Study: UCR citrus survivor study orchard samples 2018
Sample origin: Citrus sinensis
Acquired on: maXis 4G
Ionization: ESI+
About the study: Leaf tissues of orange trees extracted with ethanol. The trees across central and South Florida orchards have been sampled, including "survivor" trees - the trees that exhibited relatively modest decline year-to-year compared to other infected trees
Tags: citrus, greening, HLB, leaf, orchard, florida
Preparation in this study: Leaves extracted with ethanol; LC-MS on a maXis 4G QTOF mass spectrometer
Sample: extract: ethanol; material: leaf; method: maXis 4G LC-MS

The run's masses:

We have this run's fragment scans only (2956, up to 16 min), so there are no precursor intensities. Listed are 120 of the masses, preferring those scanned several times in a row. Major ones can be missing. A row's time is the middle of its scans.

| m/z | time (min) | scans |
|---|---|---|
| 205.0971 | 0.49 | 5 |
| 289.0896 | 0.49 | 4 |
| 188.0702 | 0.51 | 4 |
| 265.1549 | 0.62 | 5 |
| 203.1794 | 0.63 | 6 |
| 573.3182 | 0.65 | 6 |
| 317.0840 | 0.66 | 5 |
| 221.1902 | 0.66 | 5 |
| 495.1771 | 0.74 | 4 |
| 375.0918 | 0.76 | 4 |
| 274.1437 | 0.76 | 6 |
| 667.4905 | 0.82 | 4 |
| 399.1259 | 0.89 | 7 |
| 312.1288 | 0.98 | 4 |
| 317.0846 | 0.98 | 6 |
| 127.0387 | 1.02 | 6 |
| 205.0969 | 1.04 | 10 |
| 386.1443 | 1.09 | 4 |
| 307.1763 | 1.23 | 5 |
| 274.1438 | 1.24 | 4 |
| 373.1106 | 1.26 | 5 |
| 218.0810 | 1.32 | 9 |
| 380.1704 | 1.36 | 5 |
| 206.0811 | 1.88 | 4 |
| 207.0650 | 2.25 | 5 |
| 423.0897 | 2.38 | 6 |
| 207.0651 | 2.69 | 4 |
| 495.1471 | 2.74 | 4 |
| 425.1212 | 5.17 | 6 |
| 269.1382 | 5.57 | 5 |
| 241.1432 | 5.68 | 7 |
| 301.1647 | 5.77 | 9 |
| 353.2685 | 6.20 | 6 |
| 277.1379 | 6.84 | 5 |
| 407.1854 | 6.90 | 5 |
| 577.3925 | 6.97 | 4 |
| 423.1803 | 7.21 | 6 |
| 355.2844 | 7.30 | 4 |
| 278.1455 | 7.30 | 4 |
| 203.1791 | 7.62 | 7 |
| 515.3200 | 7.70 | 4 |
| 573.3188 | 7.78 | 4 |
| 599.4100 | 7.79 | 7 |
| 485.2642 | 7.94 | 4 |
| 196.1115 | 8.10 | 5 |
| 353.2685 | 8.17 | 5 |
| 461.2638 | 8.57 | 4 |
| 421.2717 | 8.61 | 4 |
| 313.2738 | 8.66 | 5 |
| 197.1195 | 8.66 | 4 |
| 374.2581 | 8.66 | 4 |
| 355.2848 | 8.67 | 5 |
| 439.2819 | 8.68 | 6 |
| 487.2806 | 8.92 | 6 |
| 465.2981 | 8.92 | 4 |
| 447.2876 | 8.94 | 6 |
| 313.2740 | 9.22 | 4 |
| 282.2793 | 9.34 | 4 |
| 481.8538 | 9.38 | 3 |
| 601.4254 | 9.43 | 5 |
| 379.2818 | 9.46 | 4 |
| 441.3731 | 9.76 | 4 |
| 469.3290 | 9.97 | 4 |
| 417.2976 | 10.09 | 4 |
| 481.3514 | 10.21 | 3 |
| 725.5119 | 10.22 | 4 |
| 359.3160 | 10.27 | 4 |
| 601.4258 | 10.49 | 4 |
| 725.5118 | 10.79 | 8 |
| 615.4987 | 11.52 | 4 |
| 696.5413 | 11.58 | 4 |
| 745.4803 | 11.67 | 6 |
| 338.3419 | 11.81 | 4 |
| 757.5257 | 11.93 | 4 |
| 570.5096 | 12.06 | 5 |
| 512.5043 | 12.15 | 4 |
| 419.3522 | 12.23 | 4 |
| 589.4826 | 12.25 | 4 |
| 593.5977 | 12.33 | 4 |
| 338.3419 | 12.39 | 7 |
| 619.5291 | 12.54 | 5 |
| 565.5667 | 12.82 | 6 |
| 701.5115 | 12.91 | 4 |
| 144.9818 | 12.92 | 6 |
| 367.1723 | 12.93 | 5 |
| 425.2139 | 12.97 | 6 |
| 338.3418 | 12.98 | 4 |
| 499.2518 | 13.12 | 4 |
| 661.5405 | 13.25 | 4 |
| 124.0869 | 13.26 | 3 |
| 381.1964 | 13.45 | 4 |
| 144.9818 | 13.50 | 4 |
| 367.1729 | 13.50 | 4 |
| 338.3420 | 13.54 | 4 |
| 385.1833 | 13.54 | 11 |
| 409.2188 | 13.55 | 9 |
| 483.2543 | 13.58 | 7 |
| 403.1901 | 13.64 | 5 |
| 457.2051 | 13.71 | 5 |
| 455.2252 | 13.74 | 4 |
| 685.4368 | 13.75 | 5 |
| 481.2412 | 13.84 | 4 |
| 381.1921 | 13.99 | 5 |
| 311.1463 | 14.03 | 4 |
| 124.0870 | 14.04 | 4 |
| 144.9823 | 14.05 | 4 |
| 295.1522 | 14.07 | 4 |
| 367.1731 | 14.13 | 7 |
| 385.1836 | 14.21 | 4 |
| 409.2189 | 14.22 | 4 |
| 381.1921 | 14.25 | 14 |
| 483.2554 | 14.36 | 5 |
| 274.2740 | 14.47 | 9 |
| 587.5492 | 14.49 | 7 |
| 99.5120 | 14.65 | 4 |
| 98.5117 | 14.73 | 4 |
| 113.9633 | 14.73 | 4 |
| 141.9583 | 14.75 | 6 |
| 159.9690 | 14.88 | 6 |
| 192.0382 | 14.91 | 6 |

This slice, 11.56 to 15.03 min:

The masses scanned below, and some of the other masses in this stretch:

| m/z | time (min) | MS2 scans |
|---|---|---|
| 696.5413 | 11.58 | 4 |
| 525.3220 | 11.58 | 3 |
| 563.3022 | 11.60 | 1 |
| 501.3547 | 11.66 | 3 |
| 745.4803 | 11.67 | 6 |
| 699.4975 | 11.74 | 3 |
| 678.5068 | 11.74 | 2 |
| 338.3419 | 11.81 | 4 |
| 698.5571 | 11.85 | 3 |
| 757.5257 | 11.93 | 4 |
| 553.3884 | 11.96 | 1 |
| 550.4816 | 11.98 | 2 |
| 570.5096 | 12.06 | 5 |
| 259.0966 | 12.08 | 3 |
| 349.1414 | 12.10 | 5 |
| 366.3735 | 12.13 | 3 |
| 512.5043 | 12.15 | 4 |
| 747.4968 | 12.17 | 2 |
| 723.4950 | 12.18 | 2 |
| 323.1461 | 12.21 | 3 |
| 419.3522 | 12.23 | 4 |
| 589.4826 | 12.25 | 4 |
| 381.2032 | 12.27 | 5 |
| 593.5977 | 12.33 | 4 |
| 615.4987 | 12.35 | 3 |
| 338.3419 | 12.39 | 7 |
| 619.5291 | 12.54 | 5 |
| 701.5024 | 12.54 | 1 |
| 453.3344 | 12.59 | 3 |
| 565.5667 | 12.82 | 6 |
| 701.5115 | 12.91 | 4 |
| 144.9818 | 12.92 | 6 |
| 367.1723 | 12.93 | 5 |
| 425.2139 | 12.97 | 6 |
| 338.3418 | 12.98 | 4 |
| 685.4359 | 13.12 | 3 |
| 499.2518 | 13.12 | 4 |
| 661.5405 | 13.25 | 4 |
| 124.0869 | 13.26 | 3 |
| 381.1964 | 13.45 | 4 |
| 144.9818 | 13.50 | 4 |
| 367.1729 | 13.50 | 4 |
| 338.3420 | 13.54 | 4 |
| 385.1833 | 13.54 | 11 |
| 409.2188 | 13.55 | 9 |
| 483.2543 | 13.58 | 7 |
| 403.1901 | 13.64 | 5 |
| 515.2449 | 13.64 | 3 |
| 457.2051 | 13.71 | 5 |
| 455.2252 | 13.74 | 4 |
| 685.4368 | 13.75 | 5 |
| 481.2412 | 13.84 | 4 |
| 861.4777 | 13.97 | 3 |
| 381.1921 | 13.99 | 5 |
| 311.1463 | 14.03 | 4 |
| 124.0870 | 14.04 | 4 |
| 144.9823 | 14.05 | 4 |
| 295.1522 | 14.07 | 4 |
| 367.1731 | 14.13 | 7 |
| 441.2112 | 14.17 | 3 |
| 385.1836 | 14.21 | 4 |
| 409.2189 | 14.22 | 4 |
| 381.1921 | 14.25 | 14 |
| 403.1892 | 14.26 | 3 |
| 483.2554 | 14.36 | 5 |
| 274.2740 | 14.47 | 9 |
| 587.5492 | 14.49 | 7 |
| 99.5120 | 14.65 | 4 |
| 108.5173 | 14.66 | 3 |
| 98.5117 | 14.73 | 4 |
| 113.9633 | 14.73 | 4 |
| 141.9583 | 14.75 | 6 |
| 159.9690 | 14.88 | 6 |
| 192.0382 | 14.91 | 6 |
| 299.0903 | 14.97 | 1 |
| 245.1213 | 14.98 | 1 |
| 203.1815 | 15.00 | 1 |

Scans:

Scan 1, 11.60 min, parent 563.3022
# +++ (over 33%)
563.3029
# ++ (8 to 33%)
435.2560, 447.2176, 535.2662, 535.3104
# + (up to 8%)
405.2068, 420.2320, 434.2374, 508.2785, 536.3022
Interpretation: Unknown.

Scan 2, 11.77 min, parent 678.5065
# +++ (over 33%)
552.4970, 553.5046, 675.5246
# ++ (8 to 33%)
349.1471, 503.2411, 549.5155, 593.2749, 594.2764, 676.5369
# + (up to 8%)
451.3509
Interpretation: Ion formula probably C36H73NO8P+. Confidence 0.84. Class: Glycerophospholipids.
Annotated peaks: 552.4970: C34H66NO4+

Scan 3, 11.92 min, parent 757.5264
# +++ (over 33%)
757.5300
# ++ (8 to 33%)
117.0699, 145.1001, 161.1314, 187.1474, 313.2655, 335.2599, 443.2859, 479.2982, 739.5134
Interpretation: Neutral losses: H2O to 739.5134. Low-mass fragments fit 161.1314 C12H17+, 145.1001 C11H13+, 117.0699 C9H9+.

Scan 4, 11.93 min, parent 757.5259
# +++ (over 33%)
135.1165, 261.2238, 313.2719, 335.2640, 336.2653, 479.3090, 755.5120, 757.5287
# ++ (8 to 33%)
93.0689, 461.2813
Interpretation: Low-mass fragments fit 135.1165 C10H15+.

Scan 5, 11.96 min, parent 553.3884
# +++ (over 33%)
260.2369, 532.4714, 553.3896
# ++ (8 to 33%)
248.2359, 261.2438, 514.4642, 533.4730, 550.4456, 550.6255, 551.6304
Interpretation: Unknown.

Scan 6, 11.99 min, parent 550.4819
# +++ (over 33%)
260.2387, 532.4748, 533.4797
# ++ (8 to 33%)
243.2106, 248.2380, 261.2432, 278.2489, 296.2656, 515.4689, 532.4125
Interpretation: Ion formula C34H64NO4+; adduct and structure open. A better scan would help confirm this.

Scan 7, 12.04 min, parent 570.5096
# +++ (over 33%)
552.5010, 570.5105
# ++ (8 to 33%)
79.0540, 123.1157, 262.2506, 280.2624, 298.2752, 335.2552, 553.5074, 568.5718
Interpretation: Ion formula probably C34H68NO5+.

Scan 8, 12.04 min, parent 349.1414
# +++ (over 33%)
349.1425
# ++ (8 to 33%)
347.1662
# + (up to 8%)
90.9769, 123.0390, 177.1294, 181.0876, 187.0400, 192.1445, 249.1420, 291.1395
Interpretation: Ion formula C20H22NaO4+; adduct and structure open. This ion alone may not settle the call.

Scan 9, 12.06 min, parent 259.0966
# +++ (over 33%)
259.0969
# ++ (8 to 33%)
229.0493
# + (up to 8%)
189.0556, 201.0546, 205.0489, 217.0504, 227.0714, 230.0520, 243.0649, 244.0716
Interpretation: Ion formula C15H15O4+; adduct and structure open. A better scan would help confirm this. Confidence 0.98.
Annotated peaks: 259.0969: precursor; 244.0716: C14H12O4+•; 243.0649: C14H11O4+; 229.0493: C13H9O4+; 205.0489: C11H9O4+; 201.0546: C12H9O3+

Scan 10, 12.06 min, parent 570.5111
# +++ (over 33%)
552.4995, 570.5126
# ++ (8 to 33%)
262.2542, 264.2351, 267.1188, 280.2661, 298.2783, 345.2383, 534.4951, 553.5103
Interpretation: Neutral losses: H2O to 552.4995.

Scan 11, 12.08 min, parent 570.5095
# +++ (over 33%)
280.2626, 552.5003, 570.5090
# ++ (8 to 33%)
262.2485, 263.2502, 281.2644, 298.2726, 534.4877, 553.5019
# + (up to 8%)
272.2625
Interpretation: Likely the lipid Cer 34:1;O4 (C34H67NO5, [M+H]+). A better scan would help confirm this. Confidence 0.70.
Annotated peaks: 570.5090: precursor; 552.5003: C34H66NO4+; 534.4877: C34H64NO3+; 298.2726: C18H36NO2+; 280.2626: C18H34NO+

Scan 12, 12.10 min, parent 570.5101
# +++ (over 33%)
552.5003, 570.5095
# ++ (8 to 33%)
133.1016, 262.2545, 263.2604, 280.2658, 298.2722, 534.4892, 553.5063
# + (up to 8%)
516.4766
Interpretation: Likely formula C34H67NO5 ([M+H]+, ion C34H68NO5+). Confidence 0.94.
Annotated peaks: 570.5095: precursor; 552.5003: C34H66NO4+; 534.4892: C34H64NO3+; 516.4766: C34H62NO2+; 298.2722: C18H36NO2+; 133.1016: C10H13+

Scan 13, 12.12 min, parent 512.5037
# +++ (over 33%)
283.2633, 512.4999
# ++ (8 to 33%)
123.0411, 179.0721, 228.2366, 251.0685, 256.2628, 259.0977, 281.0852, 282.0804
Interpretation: Ion formula probably C32H66NO3+.

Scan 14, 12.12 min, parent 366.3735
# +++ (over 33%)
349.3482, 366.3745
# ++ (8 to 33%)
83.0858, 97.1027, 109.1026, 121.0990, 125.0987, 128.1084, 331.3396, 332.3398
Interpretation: Ion formula C24H48NO+; adduct and structure open.

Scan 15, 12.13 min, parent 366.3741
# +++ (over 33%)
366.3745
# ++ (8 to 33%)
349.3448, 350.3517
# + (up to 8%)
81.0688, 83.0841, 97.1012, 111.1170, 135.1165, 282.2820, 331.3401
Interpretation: Likely formula C24H47NO ([M+H]+, ion C24H48NO+). A better scan would help confirm this. Confidence 0.81.
Annotated peaks: 366.3745: precursor; 349.3448: C24H45O+; 135.1165: C10H15+; 111.1170: C8H15+; 97.1012: C7H13+; 81.0688: C6H9+

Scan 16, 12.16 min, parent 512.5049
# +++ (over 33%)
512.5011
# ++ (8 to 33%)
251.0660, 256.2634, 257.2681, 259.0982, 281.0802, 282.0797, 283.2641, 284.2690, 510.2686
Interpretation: Ion formula probably C32H66NO3+.

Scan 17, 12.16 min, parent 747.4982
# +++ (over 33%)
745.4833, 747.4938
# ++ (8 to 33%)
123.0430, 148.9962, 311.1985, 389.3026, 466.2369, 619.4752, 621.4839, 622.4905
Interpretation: Ion formula probably C43H72O8P+. A better scan would help confirm this.

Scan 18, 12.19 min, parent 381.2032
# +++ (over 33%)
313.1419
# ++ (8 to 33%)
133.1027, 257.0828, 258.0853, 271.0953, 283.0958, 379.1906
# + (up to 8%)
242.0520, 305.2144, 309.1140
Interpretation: Ion formula probably C22H30NaO4+.

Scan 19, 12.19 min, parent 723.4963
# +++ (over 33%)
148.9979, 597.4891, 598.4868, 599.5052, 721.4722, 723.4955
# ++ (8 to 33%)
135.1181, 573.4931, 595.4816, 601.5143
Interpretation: Ion formula probably C41H72O8P+. A better scan would help confirm this.

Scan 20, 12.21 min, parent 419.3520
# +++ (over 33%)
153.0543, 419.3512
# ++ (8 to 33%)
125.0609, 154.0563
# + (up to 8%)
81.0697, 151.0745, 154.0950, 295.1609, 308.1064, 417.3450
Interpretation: Ion formula C27H47O3+; adduct and structure open. A better scan would help confirm this. Confidence 0.91.
Annotated peaks: 419.3512: precursor; 153.0543: C8H9O3+; 151.0745: C9H11O2+

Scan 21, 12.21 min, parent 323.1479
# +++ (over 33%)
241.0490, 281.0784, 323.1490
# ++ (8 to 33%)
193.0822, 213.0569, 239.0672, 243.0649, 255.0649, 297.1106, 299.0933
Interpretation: Not annotated.

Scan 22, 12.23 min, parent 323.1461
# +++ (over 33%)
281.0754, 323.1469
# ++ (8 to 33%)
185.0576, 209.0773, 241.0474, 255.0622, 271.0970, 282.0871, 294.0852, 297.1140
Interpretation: Ion formula probably C15H24NaO6+. This spectrum alone may not be enough to confirm it. Much of the strong signal is not assigned to this ion.

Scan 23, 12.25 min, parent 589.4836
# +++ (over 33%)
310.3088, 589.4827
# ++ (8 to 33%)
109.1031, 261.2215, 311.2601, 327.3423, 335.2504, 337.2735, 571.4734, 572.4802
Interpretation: Ion formula probably C37H65O5+.

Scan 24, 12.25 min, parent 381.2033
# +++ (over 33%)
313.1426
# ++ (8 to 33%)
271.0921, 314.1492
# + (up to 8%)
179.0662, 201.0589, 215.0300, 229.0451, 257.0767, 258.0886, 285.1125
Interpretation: Ion formula probably C22H30NaO4+.

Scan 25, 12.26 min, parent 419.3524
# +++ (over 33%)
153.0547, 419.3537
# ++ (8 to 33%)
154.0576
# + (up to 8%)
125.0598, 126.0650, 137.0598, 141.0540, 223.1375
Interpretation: Ion formula C27H47O3+; adduct and structure open. A better scan would help confirm this. Confidence 0.91.
Annotated peaks: 419.3537: precursor; 153.0547: C8H9O3+; 141.0540: C7H9O3+

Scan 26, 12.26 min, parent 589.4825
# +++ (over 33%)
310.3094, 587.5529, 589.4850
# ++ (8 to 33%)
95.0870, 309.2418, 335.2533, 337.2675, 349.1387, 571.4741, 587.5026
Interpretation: Ion formula probably C37H65O5+. Much of the strong signal is not assigned to this ion.

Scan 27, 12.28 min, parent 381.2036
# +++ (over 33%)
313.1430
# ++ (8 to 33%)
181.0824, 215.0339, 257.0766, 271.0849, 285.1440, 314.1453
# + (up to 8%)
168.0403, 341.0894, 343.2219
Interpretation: Ion formula probably C22H30NaO4+.

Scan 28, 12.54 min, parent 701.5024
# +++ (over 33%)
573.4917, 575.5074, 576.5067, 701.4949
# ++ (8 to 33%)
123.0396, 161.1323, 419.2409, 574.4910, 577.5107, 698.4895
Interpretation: Ion formula probably C39H72O8P+. What was isolated is the M+2 isotope of that ion.

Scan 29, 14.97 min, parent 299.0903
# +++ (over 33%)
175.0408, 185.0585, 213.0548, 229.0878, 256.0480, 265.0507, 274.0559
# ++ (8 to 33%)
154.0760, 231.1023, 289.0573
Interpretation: Ion formula probably C17H15O5+. A better scan would help confirm this.

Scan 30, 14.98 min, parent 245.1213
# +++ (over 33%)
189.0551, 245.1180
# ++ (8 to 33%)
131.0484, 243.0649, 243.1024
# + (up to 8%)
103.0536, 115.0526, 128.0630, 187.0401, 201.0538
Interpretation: Unknown.

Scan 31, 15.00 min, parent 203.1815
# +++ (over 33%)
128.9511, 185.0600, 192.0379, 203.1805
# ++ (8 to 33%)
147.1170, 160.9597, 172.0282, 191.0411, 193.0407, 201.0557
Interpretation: Low-mass fragments fit 147.1170 C11H15+.

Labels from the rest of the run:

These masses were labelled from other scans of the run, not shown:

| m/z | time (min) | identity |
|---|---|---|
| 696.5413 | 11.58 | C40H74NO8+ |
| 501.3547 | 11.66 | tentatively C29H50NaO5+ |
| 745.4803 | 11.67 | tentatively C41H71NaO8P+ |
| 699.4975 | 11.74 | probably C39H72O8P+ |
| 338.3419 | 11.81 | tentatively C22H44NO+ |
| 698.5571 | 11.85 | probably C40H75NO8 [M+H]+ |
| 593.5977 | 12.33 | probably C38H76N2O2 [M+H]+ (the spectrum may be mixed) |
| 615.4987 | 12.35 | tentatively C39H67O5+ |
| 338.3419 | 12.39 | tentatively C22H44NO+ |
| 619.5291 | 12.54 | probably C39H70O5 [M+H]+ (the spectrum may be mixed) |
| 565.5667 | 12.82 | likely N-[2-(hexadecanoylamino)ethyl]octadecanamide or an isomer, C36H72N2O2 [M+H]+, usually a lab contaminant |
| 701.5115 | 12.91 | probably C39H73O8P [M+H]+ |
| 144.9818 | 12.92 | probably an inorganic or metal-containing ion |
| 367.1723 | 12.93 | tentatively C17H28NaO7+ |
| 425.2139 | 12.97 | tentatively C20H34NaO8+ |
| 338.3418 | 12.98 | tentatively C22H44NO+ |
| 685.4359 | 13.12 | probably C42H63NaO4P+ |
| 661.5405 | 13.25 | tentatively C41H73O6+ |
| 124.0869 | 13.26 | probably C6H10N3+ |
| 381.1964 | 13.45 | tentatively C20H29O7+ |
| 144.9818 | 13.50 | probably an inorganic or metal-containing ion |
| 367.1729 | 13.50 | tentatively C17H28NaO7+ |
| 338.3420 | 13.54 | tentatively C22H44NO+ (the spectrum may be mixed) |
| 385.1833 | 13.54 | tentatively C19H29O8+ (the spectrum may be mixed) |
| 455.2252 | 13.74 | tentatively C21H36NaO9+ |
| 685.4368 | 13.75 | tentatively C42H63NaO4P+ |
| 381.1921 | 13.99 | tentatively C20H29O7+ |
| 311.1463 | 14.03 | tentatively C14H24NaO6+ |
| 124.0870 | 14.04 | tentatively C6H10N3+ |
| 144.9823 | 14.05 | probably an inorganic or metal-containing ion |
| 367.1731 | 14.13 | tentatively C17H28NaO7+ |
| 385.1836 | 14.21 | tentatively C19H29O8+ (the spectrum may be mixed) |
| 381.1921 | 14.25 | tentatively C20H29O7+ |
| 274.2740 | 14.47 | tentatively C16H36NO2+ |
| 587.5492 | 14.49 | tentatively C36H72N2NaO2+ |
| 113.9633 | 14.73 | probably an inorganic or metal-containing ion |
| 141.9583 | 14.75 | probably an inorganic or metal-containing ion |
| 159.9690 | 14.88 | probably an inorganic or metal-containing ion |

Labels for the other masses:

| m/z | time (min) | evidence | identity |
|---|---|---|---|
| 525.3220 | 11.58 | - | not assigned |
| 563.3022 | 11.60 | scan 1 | not assigned |
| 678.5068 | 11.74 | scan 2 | tentatively C36H73NO8P+ |
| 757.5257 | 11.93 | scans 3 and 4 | not assigned |
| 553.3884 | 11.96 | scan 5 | not assigned |
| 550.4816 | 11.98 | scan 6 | probably C34H64NO4+ |
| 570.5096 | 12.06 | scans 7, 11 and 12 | likely Cer 34:1;O4, C34H67NO5 [M+H]+ |
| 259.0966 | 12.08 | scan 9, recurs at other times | probably C15H15O4+ (perhaps background, or a peak's tail) |
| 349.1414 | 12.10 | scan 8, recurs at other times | probably C20H22NaO4+ (perhaps background, or a peak's tail) |
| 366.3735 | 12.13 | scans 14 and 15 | probably C24H47NO [M+H]+ |
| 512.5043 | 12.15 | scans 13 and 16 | tentatively C32H66NO3+ |
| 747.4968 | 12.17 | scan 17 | tentatively C43H72O8P+ |
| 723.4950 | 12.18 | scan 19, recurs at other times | tentatively C41H72O8P+ (perhaps background, or a peak's tail) |
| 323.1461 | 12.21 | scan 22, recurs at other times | tentatively C15H24NaO6+ (the spectrum may be mixed) (perhaps background, or a peak's tail) |
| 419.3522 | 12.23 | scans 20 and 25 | probably C27H47O3+ |
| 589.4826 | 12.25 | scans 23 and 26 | tentatively C37H65O5+ |
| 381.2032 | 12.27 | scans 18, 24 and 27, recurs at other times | tentatively C22H30NaO4+ (perhaps background, or a peak's tail) |
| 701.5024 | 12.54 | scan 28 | perhaps an isotope peak of C39H72O8P+ |
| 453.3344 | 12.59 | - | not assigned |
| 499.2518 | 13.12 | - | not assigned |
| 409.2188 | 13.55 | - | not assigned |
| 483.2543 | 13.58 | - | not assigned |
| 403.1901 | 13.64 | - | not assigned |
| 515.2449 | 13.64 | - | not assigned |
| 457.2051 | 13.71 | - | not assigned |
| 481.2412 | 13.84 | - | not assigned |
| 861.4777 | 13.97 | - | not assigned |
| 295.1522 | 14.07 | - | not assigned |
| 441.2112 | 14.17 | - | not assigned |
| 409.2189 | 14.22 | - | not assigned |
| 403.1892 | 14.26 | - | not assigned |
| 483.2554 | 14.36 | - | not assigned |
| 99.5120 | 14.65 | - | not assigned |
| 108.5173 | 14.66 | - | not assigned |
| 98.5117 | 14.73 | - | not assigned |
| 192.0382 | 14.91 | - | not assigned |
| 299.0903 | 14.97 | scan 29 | tentatively C17H15O5+ |
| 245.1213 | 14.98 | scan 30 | not assigned |
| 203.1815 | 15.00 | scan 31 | not assigned |